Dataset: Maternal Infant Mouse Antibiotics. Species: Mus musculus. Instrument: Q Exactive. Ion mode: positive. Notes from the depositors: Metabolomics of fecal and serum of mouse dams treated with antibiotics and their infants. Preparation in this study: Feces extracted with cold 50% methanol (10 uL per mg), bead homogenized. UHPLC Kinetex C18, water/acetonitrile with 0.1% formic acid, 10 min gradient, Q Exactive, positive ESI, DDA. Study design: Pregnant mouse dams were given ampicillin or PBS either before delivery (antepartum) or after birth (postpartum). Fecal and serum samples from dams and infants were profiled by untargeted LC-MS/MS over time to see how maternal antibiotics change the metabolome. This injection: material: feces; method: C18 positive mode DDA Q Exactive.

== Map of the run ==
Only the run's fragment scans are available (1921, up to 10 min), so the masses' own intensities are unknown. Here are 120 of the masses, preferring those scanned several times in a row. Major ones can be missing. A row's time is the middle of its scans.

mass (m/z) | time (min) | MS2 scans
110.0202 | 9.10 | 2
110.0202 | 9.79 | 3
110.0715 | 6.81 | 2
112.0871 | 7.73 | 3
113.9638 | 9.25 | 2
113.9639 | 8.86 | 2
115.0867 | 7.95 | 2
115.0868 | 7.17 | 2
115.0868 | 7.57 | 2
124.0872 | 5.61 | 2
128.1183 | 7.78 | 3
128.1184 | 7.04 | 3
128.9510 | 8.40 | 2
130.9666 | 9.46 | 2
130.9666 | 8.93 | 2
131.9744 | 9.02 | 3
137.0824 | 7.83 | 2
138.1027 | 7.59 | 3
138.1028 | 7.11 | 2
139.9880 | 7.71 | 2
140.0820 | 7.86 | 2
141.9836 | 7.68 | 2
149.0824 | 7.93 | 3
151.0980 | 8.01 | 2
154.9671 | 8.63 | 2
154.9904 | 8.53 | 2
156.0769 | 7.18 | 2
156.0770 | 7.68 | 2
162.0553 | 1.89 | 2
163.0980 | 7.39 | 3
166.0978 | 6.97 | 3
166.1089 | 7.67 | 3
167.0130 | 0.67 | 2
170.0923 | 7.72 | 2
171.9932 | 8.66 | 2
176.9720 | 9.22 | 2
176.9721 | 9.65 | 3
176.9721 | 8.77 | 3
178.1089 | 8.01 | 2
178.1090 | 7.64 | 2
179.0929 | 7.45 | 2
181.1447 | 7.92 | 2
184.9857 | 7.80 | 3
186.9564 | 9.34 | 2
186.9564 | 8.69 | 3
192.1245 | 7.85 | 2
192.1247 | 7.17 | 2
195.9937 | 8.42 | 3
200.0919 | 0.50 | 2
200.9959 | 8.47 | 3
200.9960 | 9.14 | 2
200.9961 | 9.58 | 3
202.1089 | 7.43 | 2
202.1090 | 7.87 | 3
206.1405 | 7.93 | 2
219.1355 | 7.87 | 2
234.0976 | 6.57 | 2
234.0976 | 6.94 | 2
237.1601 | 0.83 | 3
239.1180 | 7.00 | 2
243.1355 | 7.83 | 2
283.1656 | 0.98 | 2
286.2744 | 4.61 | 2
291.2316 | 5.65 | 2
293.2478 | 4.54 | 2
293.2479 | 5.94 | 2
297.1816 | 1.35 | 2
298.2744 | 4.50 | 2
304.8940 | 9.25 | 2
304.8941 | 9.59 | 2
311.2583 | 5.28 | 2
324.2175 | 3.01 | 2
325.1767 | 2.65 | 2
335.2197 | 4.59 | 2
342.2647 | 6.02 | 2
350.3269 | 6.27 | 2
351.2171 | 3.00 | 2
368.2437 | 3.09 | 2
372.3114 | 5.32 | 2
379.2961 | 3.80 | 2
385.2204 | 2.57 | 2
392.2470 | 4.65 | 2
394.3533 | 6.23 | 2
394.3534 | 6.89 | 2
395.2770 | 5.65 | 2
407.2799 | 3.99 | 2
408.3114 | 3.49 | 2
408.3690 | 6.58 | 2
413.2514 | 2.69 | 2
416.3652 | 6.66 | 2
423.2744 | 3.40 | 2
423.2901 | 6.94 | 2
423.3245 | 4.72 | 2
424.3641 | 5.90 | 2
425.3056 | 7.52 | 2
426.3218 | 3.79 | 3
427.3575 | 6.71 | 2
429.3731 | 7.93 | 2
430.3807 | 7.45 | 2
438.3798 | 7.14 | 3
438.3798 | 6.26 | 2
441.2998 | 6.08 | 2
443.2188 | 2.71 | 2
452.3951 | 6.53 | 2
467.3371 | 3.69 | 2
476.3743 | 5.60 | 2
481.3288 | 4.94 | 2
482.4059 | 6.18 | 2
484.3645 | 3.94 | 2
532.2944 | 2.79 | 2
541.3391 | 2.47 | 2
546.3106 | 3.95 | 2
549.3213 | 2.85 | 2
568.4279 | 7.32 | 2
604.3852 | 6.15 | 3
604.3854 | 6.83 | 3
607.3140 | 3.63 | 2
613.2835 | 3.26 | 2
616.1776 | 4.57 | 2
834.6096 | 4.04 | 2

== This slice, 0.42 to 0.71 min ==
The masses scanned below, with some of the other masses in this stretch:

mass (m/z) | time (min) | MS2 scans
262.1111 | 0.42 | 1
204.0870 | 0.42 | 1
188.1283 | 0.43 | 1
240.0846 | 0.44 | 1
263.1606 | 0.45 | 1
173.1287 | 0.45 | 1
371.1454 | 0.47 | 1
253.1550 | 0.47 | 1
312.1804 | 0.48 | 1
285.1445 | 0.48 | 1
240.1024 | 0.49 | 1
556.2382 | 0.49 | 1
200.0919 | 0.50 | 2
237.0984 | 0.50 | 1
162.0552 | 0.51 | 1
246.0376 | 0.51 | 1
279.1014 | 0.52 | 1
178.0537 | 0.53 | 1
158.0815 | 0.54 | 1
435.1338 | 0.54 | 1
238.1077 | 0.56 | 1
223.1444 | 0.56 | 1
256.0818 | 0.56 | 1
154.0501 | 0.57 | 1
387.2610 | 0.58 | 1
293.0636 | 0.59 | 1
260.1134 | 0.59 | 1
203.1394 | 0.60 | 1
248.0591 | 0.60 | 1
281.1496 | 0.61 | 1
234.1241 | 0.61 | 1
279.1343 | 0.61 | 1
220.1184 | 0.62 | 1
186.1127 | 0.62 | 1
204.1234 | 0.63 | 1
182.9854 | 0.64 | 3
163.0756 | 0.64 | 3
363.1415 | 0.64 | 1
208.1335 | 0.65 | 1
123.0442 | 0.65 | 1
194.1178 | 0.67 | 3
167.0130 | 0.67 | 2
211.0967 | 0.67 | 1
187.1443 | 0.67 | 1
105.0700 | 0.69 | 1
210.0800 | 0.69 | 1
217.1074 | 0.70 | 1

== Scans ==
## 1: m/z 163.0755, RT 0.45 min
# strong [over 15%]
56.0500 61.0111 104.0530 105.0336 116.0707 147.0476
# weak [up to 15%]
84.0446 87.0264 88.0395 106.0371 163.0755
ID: The ion is C10H11O2+. Some main peaks are unassigned, so the spectrum may be mixed.

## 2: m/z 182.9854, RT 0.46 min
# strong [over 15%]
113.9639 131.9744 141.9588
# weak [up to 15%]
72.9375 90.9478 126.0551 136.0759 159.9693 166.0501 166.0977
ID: Likely inorganic or metal-containing ion.

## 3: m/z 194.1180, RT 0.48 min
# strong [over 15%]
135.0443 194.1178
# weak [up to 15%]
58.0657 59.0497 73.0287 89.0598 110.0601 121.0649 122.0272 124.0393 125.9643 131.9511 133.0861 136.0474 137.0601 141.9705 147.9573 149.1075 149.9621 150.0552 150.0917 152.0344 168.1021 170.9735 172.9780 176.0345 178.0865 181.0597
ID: C11H16NO2+; most likely C11H15NO2 as [M+H]+. No structure assigned.
Peak formulas, by exact mass: m/z 58.0657 C3H8N+; m/z 59.0497 C3H7O+; m/z 73.0287 C3H5O2+; m/z 110.0601 C6H8NO+ (loss of C5H8O); m/z 121.0649 C8H9O+ (loss of C3H7NO); m/z 124.0393 C6H6NO2+ (loss of C5H10); m/z 135.0443 C8H7O2+ (loss of C3H9N); m/z 137.0601 C8H9O2+ (loss of C3H7N); m/z 150.0552 C8H8NO2+ (loss of C3H8); m/z 150.0917 C9H12NO+ (loss of C2H4O); m/z 168.1021 C9H14NO2+ (loss of C2H2); m/z 178.0865 C10H12NO2+ (loss of CH4); m/z 194.1178 precursor
Candidates for C11H15NO2 [M+H]+, with the chance of each: 1,3-Benzodioxolylbutanamine, CCC(N)Cc1ccc2c(c1)OCO2, p=12%; other, p=88%

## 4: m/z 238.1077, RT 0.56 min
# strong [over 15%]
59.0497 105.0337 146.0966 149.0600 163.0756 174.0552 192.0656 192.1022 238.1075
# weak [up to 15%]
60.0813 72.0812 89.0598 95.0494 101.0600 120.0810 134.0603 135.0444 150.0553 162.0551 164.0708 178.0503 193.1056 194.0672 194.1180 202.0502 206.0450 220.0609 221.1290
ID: C12H16NO4+; most likely C12H15NO4 as [M+H]+. No structure assigned.
Peak formulas, by exact mass: m/z 59.0497 C3H7O+; m/z 60.0813 C3H10N+; m/z 72.0812 C4H10N+; m/z 89.0598 C4H9O2+; m/z 95.0494 C6H7O+; m/z 101.0600 C5H9O2+; m/z 105.0337 C7H5O+; m/z 120.0810 C8H10N+; m/z 134.0603 C8H8NO+; m/z 135.0444 C8H7O2+; m/z 146.0966 C10H12N+ (loss of C2H4O4); m/z 149.0600 C9H9O2+ (loss of C3H7NO2); m/z 150.0553 C8H8NO2+ (loss of C4H8O2); m/z 162.0551 C9H8NO2+ (loss of C3H8O2); m/z 163.0756 C10H11O2+ (loss of C2H5NO2); m/z 164.0708 C9H10NO2+ (loss of C3H6O2); m/z 174.0552 C10H8NO2+; m/z 178.0503 C9H8NO3+ (loss of C3H8O); m/z 192.0656 C10H10NO3+ (loss of C2H6O); m/z 192.1022 C11H14NO2+ (loss of CH2O2); m/z 194.1180 C11H16NO2+ (loss of CO2); m/z 238.1075 precursor

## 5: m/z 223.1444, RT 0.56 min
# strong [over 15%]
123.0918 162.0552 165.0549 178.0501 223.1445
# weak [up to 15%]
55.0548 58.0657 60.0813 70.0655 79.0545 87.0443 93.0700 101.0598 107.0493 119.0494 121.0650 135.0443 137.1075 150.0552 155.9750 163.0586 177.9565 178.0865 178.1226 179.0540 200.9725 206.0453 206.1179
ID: C12H19N2O2+; most likely C12H15NO2 as [M+NH4]+. No structure assigned.

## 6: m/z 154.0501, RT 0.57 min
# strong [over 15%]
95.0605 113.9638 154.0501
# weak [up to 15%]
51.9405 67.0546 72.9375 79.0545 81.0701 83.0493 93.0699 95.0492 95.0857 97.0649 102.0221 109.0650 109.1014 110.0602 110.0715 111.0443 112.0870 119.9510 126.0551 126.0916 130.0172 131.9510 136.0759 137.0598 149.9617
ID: Best ion formula, uncertain: C7H8NO3+. This scan alone may not settle the call.

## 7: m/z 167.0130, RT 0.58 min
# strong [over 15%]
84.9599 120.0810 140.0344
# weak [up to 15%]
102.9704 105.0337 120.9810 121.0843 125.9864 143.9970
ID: Likely calcium adduct ion: CaC5H7N2O2+.

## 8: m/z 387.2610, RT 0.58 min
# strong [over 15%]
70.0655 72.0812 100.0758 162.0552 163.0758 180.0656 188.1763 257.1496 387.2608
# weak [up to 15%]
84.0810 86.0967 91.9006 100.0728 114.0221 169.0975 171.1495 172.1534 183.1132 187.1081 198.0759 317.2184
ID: C18H35N4O5+; most likely C18H34N4O5 as [M+H]+. No structure assigned. This scan alone may not settle the call.
Peak formulas, by exact mass: m/z 70.0655 C4H8N+; m/z 72.0812 C4H10N+; m/z 84.0810 C5H10N+; m/z 86.0967 C5H12N+; m/z 100.0758 C5H10NO+; m/z 162.0552 C9H8NO2+; m/z 163.0758 C10H11O2+; m/z 169.0975 C8H13N2O2+; m/z 171.1495 C9H19N2O+; m/z 180.0656 C9H10NO3+; m/z 183.1132 C9H15N2O2+; m/z 187.1081 C8H15N2O3+; m/z 188.1763 C9H22N3O+; m/z 198.0759 C9H12NO4+; m/z 257.1496 C12H21N2O4+; m/z 317.2184 C14H29N4O4+ (loss of C4H6O); m/z 387.2608 precursor

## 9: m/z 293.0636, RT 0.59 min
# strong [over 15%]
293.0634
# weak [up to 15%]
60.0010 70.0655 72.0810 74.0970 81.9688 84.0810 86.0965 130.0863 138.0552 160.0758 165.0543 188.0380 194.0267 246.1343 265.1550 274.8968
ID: Small ions: 138.0552 C7H8NO2+, 130.0863 C6H12NO2+, 86.0965 C5H12N+, 84.0810 C5H10N+, 74.0970 C4H12N+, 72.0810 C4H10N+, 70.0655 C4H8N+. Commonly read as 86.0965 (leucine or isoleucine immonium), 84.0810 (lysine or pipecolate immonium), 70.0655 (proline immonium), though other structures fit. No formula scored well. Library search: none.

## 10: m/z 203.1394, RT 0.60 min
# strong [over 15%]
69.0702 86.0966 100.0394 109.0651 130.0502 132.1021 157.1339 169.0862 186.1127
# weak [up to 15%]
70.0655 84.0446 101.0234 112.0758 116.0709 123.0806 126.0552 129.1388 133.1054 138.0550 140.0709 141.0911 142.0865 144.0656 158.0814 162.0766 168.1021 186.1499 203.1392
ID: The ion is C9H19N2O3+.
Peak formulas, by exact mass: m/z 69.0702 C5H9+; m/z 70.0655 C4H8N+; m/z 84.0446 C4H6NO+; m/z 86.0966 C5H12N+; m/z 100.0394 C4H6NO2+; m/z 101.0234 C4H5O3+; m/z 109.0651 C7H9O+; m/z 112.0758 C6H10NO+ (loss of C3H9NO2); m/z 116.0709 C5H10NO2+ (loss of C4H9NO); m/z 123.0806 C8H11O+; m/z 126.0552 C6H8NO2+; m/z 129.1388 C7H17N2+ (loss of C2H2O3); m/z 130.0502 C5H8NO3+ (loss of C4H11N); m/z 132.1021 C6H14NO2+ (loss of C3H5NO); m/z 140.0709 C7H10NO2+; m/z 141.0911 C8H13O2+ (loss of CH6N2O); m/z 142.0865 C7H12NO2+ (loss of C2H7NO); m/z 144.0656 C6H10NO3+ (loss of C3H9N); m/z 157.1339 C8H17N2O+ (loss of CH2O2); m/z 158.0814 C7H12NO3+ (loss of C2H7N); m/z 168.1021 C9H14NO2+ (loss of H2O + NH3); m/z 186.1127 C9H16NO3+ (loss of NH3); m/z 203.1392 precursor

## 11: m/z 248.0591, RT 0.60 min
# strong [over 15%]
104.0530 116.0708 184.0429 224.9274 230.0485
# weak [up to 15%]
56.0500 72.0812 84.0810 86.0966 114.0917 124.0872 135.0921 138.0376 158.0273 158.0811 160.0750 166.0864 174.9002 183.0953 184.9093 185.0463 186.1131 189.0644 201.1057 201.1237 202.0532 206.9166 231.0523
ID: C9H14NO5S+; most likely C9H13NO5S as [M+H]+. No structure assigned.
Peak formulas, by exact mass: m/z 56.0500 C3H6N+; m/z 72.0812 C4H10N+; m/z 84.0810 C5H10N+; m/z 86.0966 C5H12N+; m/z 104.0530 C4H10NS+; m/z 114.0917 C6H12NO+; m/z 116.0708 C5H10NO2+; m/z 138.0376 C7H8NS+; m/z 158.0273 C6H8NO2S+ (loss of C3H6O3); m/z 158.0811 C7H12NO3+ (loss of C2H2O2S); m/z 166.0864 C9H12NO2+ (loss of H2O3S); m/z 184.0429 C8H10NO2S+ (loss of CH2O2 + H2O); m/z 202.0532 C8H12NO3S+ (loss of CH2O2); m/z 230.0485 C9H12NO4S+ (loss of H2O)
Candidates for C9H13NO5S [M+H]+, with the chance of each: CSCCC(NC(=O)C=CC(=O)O)C(=O)O, p=33%; C=C(C(=O)O)C(=O)NC(CCSC)C(=O)O (in silico), p=4%; other, p=63%

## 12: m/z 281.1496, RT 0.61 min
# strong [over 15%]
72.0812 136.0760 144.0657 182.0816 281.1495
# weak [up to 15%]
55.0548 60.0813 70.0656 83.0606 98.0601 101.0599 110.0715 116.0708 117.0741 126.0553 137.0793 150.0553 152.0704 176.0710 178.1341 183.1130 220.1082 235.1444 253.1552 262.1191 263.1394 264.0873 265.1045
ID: Tentatively Val-Tyr, CC(C)C(N)C(=O)NC(Cc1ccc(O)cc1)C(=O)O or a related isomer (C14H20N2O4, [M+H]+).
Peak formulas, by exact mass: m/z 55.0548 C4H7+; m/z 60.0813 C3H10N+; m/z 70.0656 C4H8N+; m/z 72.0812 C4H10N+; m/z 83.0606 C4H7N2+; m/z 98.0601 C5H8NO+; m/z 101.0599 C5H9O2+; m/z 116.0708 C5H10NO2+; m/z 126.0553 C6H8NO2+; m/z 136.0760 C8H10NO+; m/z 144.0657 C6H10NO3+; m/z 150.0553 C8H8NO2+; m/z 152.0704 C8H10NO2+; m/z 182.0816 C9H12NO3+ (loss of C5H9NO); m/z 183.1130 C9H15N2O2+ (loss of C5H6O2); m/z 235.1444 C13H19N2O2+ (loss of CH2O2); m/z 253.1552 C13H21N2O3+ (loss of CO); m/z 263.1394 C14H19N2O3+ (loss of H2O); m/z 281.1495 precursor
Candidates for C14H20N2O4 [M+H]+, with the chance of each: Val-Tyr, CC(C)C(N)C(=O)NC(Cc1ccc(O)cc1)C(=O)O, p=18%; Tyrosyl-Valine, CC(C)C(NC(=O)C(N)Cc1ccc(O)cc1)C(=O)O, p=4%; other, p=78%

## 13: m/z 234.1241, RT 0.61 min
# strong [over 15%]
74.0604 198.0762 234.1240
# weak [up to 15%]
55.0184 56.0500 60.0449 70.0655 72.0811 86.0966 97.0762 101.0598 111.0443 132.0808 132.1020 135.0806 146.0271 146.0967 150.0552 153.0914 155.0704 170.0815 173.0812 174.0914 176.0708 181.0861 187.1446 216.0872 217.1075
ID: C12H16N3O2+; most likely C12H15N3O2 as [M+H]+. No structure assigned. This scan alone may not settle the call.
Peak formulas, by exact mass: m/z 55.0184 C3H3O+; m/z 56.0500 C3H6N+; m/z 60.0449 C2H6NO+; m/z 70.0655 C4H8N+; m/z 72.0811 C4H10N+; m/z 74.0604 C3H8NO+; m/z 86.0966 C5H12N+; m/z 97.0762 C5H9N2+; m/z 101.0598 C5H9O2+; m/z 111.0443 C6H7O2+; m/z 132.0808 C9H10N+; m/z 135.0806 C9H11O+ (loss of C3H5N3O); m/z 146.0967 C10H12N+ (loss of C2H4N2O2); m/z 150.0552 C8H8NO2+ (loss of C4H8N2); m/z 153.0914 C9H13O2+ (loss of C3H3N3); m/z 174.0914 C11H12NO+ (loss of CH4N2O); m/z 176.0708 C10H10NO2+ (loss of C2H6N2); m/z 234.1240 precursor

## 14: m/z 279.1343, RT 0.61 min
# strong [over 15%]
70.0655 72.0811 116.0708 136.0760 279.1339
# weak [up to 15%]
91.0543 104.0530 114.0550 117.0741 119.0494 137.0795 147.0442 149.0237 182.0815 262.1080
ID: [M+H]+ of tyrosyl-proline (C14H18N2O4); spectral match. NC(Cc1ccc(O)cc1)C(=O)N1CCCC1C(=O)O.
Peak formulas, by exact mass: m/z 70.0655 C4H8N+ pyrrolinium (proline/pyrrolidine immonium); m/z 72.0811 C4H10N+; m/z 91.0543 C7H7+ benzyl/tropylium; m/z 114.0550 C5H8NO2+; m/z 116.0708 C5H10NO2+; m/z 119.0494 C8H7O+; m/z 136.0760 C8H10NO+ tyrosine immonium; m/z 147.0442 C9H7O2+; m/z 149.0237 C8H5O3+; m/z 262.1080 C14H16NO4+ (loss of NH3); m/z 279.1339 precursor

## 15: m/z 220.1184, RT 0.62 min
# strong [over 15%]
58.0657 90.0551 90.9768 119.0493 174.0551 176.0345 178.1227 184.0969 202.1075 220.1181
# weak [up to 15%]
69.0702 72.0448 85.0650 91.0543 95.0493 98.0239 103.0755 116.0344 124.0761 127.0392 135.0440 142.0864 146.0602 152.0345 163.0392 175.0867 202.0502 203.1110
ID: Formula C9H17NO5, ion [M+H]+. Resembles pantothenic acid (CC(C)(CO)C(O)C(=O)NCCC(=O)O) but not peak for peak; possibly an isomer.
Peak formulas, by exact mass: m/z 69.0702 C5H9+; m/z 72.0448 C3H6NO+; m/z 85.0650 C5H9O+; m/z 90.0551 C3H8NO2+; m/z 95.0493 C6H7O+; m/z 98.0239 C4H4NO2+; m/z 103.0755 C5H11O2+; m/z 116.0344 C4H6NO3+; m/z 124.0761 C7H10NO+; m/z 142.0864 C7H12NO2+ (loss of C2H6O3); m/z 184.0969 C9H14NO3+ (loss of 2 H2O); m/z 202.1075 C9H16NO4+ (loss of H2O); m/z 220.1181 precursor

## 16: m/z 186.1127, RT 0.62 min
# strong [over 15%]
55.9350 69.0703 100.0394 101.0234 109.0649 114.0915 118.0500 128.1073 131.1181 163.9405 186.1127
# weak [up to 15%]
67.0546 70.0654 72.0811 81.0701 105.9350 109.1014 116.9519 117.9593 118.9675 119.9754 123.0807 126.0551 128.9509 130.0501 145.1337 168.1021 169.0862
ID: The ion is C9H16NO3+.
Peak formulas, by exact mass: m/z 67.0546 C5H7+; m/z 69.0703 C5H9+; m/z 70.0654 C4H8N+; m/z 72.0811 C4H10N+; m/z 81.0701 C6H9+; m/z 100.0394 C4H6NO2+ (loss of C5H10O); m/z 101.0234 C4H5O3+ (loss of C5H11N); m/z 109.0649 C7H9O+ (loss of C2H7NO2); m/z 109.1014 C8H13+ (loss of CH3NO3); m/z 114.0915 C6H12NO+ (loss of C3H4O2); m/z 118.0500 C4H8NO3+ (loss of C5H8); m/z 123.0807 C8H11O+ (loss of CH5NO2); m/z 126.0551 C6H8NO2+ (loss of C3H8O); m/z 128.1073 C7H14NO+ (loss of C2H2O2); m/z 130.0501 C5H8NO3+ (loss of C4H8); m/z 168.1021 C9H14NO2+ (loss of H2O); m/z 169.0862 C9H13O3+ (loss of NH3); m/z 186.1127 precursor

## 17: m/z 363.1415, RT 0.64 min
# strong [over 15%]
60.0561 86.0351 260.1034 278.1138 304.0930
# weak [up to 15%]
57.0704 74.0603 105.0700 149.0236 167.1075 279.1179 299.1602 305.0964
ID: Small ions: 57.0704 C4H9+. No formula scored well. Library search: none.

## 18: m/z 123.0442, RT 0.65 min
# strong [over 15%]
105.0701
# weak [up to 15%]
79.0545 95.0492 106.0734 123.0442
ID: Best ion formula, uncertain: C7H7O2+. Some main peaks are unassigned, so the spectrum may be mixed.

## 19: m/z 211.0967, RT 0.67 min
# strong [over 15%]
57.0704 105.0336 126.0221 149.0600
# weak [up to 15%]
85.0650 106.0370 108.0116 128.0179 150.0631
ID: C11H15O4+; most likely C11H14O4 as [M+H]+. No structure assigned.
Peak formulas, by exact mass: m/z 57.0704 C4H9+; m/z 85.0650 C5H9O+; m/z 105.0336 C7H5O+; m/z 149.0600 C9H9O2+ (loss of C2H6O2)
Candidates for C11H14O4 [M+H]+, with the chance of each: 2-(2-Hydroxyethoxy)ethyl benzoate, O=C(OCCOCCO)c1ccccc1, p=22%; other, p=78%

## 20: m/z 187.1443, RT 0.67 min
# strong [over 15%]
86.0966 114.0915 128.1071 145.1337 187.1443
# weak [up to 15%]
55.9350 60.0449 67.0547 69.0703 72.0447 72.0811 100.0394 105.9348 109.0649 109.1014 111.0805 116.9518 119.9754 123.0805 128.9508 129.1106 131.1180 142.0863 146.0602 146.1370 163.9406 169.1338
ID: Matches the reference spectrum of N-(5-acetamidopentyl)acetamide. Formula C9H18N2O2, ion [M+H]+, structure N(CCCCCNC(C)=O)C(C)=O.
Peak formulas, by exact mass: m/z 60.0449 C2H6NO+; m/z 69.0703 C5H9+; m/z 72.0447 C3H6NO+; m/z 86.0966 C5H12N+; m/z 114.0915 C6H12NO+ (loss of C3H7NO); m/z 128.1071 C7H14NO+ (loss of C2H5NO); m/z 131.1180 C6H15N2O+ (loss of C3H4O); m/z 145.1337 C7H17N2O+ (loss of C2H2O); m/z 169.1338 C9H17N2O+ (loss of H2O); m/z 187.1443 precursor

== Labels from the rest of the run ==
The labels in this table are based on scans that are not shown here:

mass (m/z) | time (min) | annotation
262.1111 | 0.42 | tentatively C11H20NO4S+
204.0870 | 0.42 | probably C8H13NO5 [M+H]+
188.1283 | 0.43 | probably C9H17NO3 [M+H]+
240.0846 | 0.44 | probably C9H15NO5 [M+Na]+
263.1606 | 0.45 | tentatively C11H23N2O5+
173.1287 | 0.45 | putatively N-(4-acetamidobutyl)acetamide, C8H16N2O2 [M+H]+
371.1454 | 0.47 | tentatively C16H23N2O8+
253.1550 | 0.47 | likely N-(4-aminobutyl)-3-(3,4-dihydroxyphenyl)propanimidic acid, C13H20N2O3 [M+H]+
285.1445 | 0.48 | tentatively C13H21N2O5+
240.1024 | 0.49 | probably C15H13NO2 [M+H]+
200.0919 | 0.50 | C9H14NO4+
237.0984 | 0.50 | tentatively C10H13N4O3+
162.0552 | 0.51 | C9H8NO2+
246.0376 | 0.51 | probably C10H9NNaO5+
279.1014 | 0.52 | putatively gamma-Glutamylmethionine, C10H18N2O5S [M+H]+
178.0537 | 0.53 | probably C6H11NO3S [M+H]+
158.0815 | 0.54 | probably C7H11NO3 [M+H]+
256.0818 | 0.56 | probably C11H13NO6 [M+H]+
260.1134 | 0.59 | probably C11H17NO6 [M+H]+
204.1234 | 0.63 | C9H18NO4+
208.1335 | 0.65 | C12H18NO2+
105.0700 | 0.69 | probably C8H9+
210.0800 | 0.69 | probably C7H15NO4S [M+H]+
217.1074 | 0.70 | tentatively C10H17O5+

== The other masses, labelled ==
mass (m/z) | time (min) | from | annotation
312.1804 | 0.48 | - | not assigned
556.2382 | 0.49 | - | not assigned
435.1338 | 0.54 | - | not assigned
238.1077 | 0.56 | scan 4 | probably C12H15NO4 [M+H]+
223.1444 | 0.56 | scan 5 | probably C12H15NO2 [M+NH4]+
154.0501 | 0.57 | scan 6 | tentatively C7H8NO3+
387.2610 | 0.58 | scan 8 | probably C18H34N4O5 [M+H]+
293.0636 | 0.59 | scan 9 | not assigned
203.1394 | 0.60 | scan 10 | C9H19N2O3+
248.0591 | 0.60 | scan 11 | probably C9H13NO5S [M+H]+
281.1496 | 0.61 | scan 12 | tentatively Val-Tyr or an isomer, C14H20N2O4 [M+H]+
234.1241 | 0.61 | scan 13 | probably C12H15N3O2 [M+H]+
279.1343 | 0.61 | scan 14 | putatively tyrosyl-proline, C14H18N2O4 [M+H]+
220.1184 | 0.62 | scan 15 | tentatively pantothenic acid or an isomer, C9H17NO5 [M+H]+
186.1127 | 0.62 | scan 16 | C9H16NO3+
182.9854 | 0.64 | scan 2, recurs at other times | probably an inorganic or metal-containing ion (perhaps background, or a peak's tail)
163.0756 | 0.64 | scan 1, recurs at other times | probably C10H11O2+ (the spectrum may be mixed) (perhaps background, or a peak's tail)
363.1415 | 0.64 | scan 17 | not assigned
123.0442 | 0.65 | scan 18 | tentatively C7H7O2+ (the spectrum may be mixed)
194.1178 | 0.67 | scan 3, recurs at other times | probably C11H15NO2 [M+H]+ (perhaps background, or a peak's tail)
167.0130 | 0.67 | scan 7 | probably a calcium adduct ion
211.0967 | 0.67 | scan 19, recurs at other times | probably C11H14O4 [M+H]+ (perhaps background, or a peak's tail)
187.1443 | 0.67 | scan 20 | putatively N-(5-acetamidopentyl)acetamide, C9H18N2O2 [M+H]+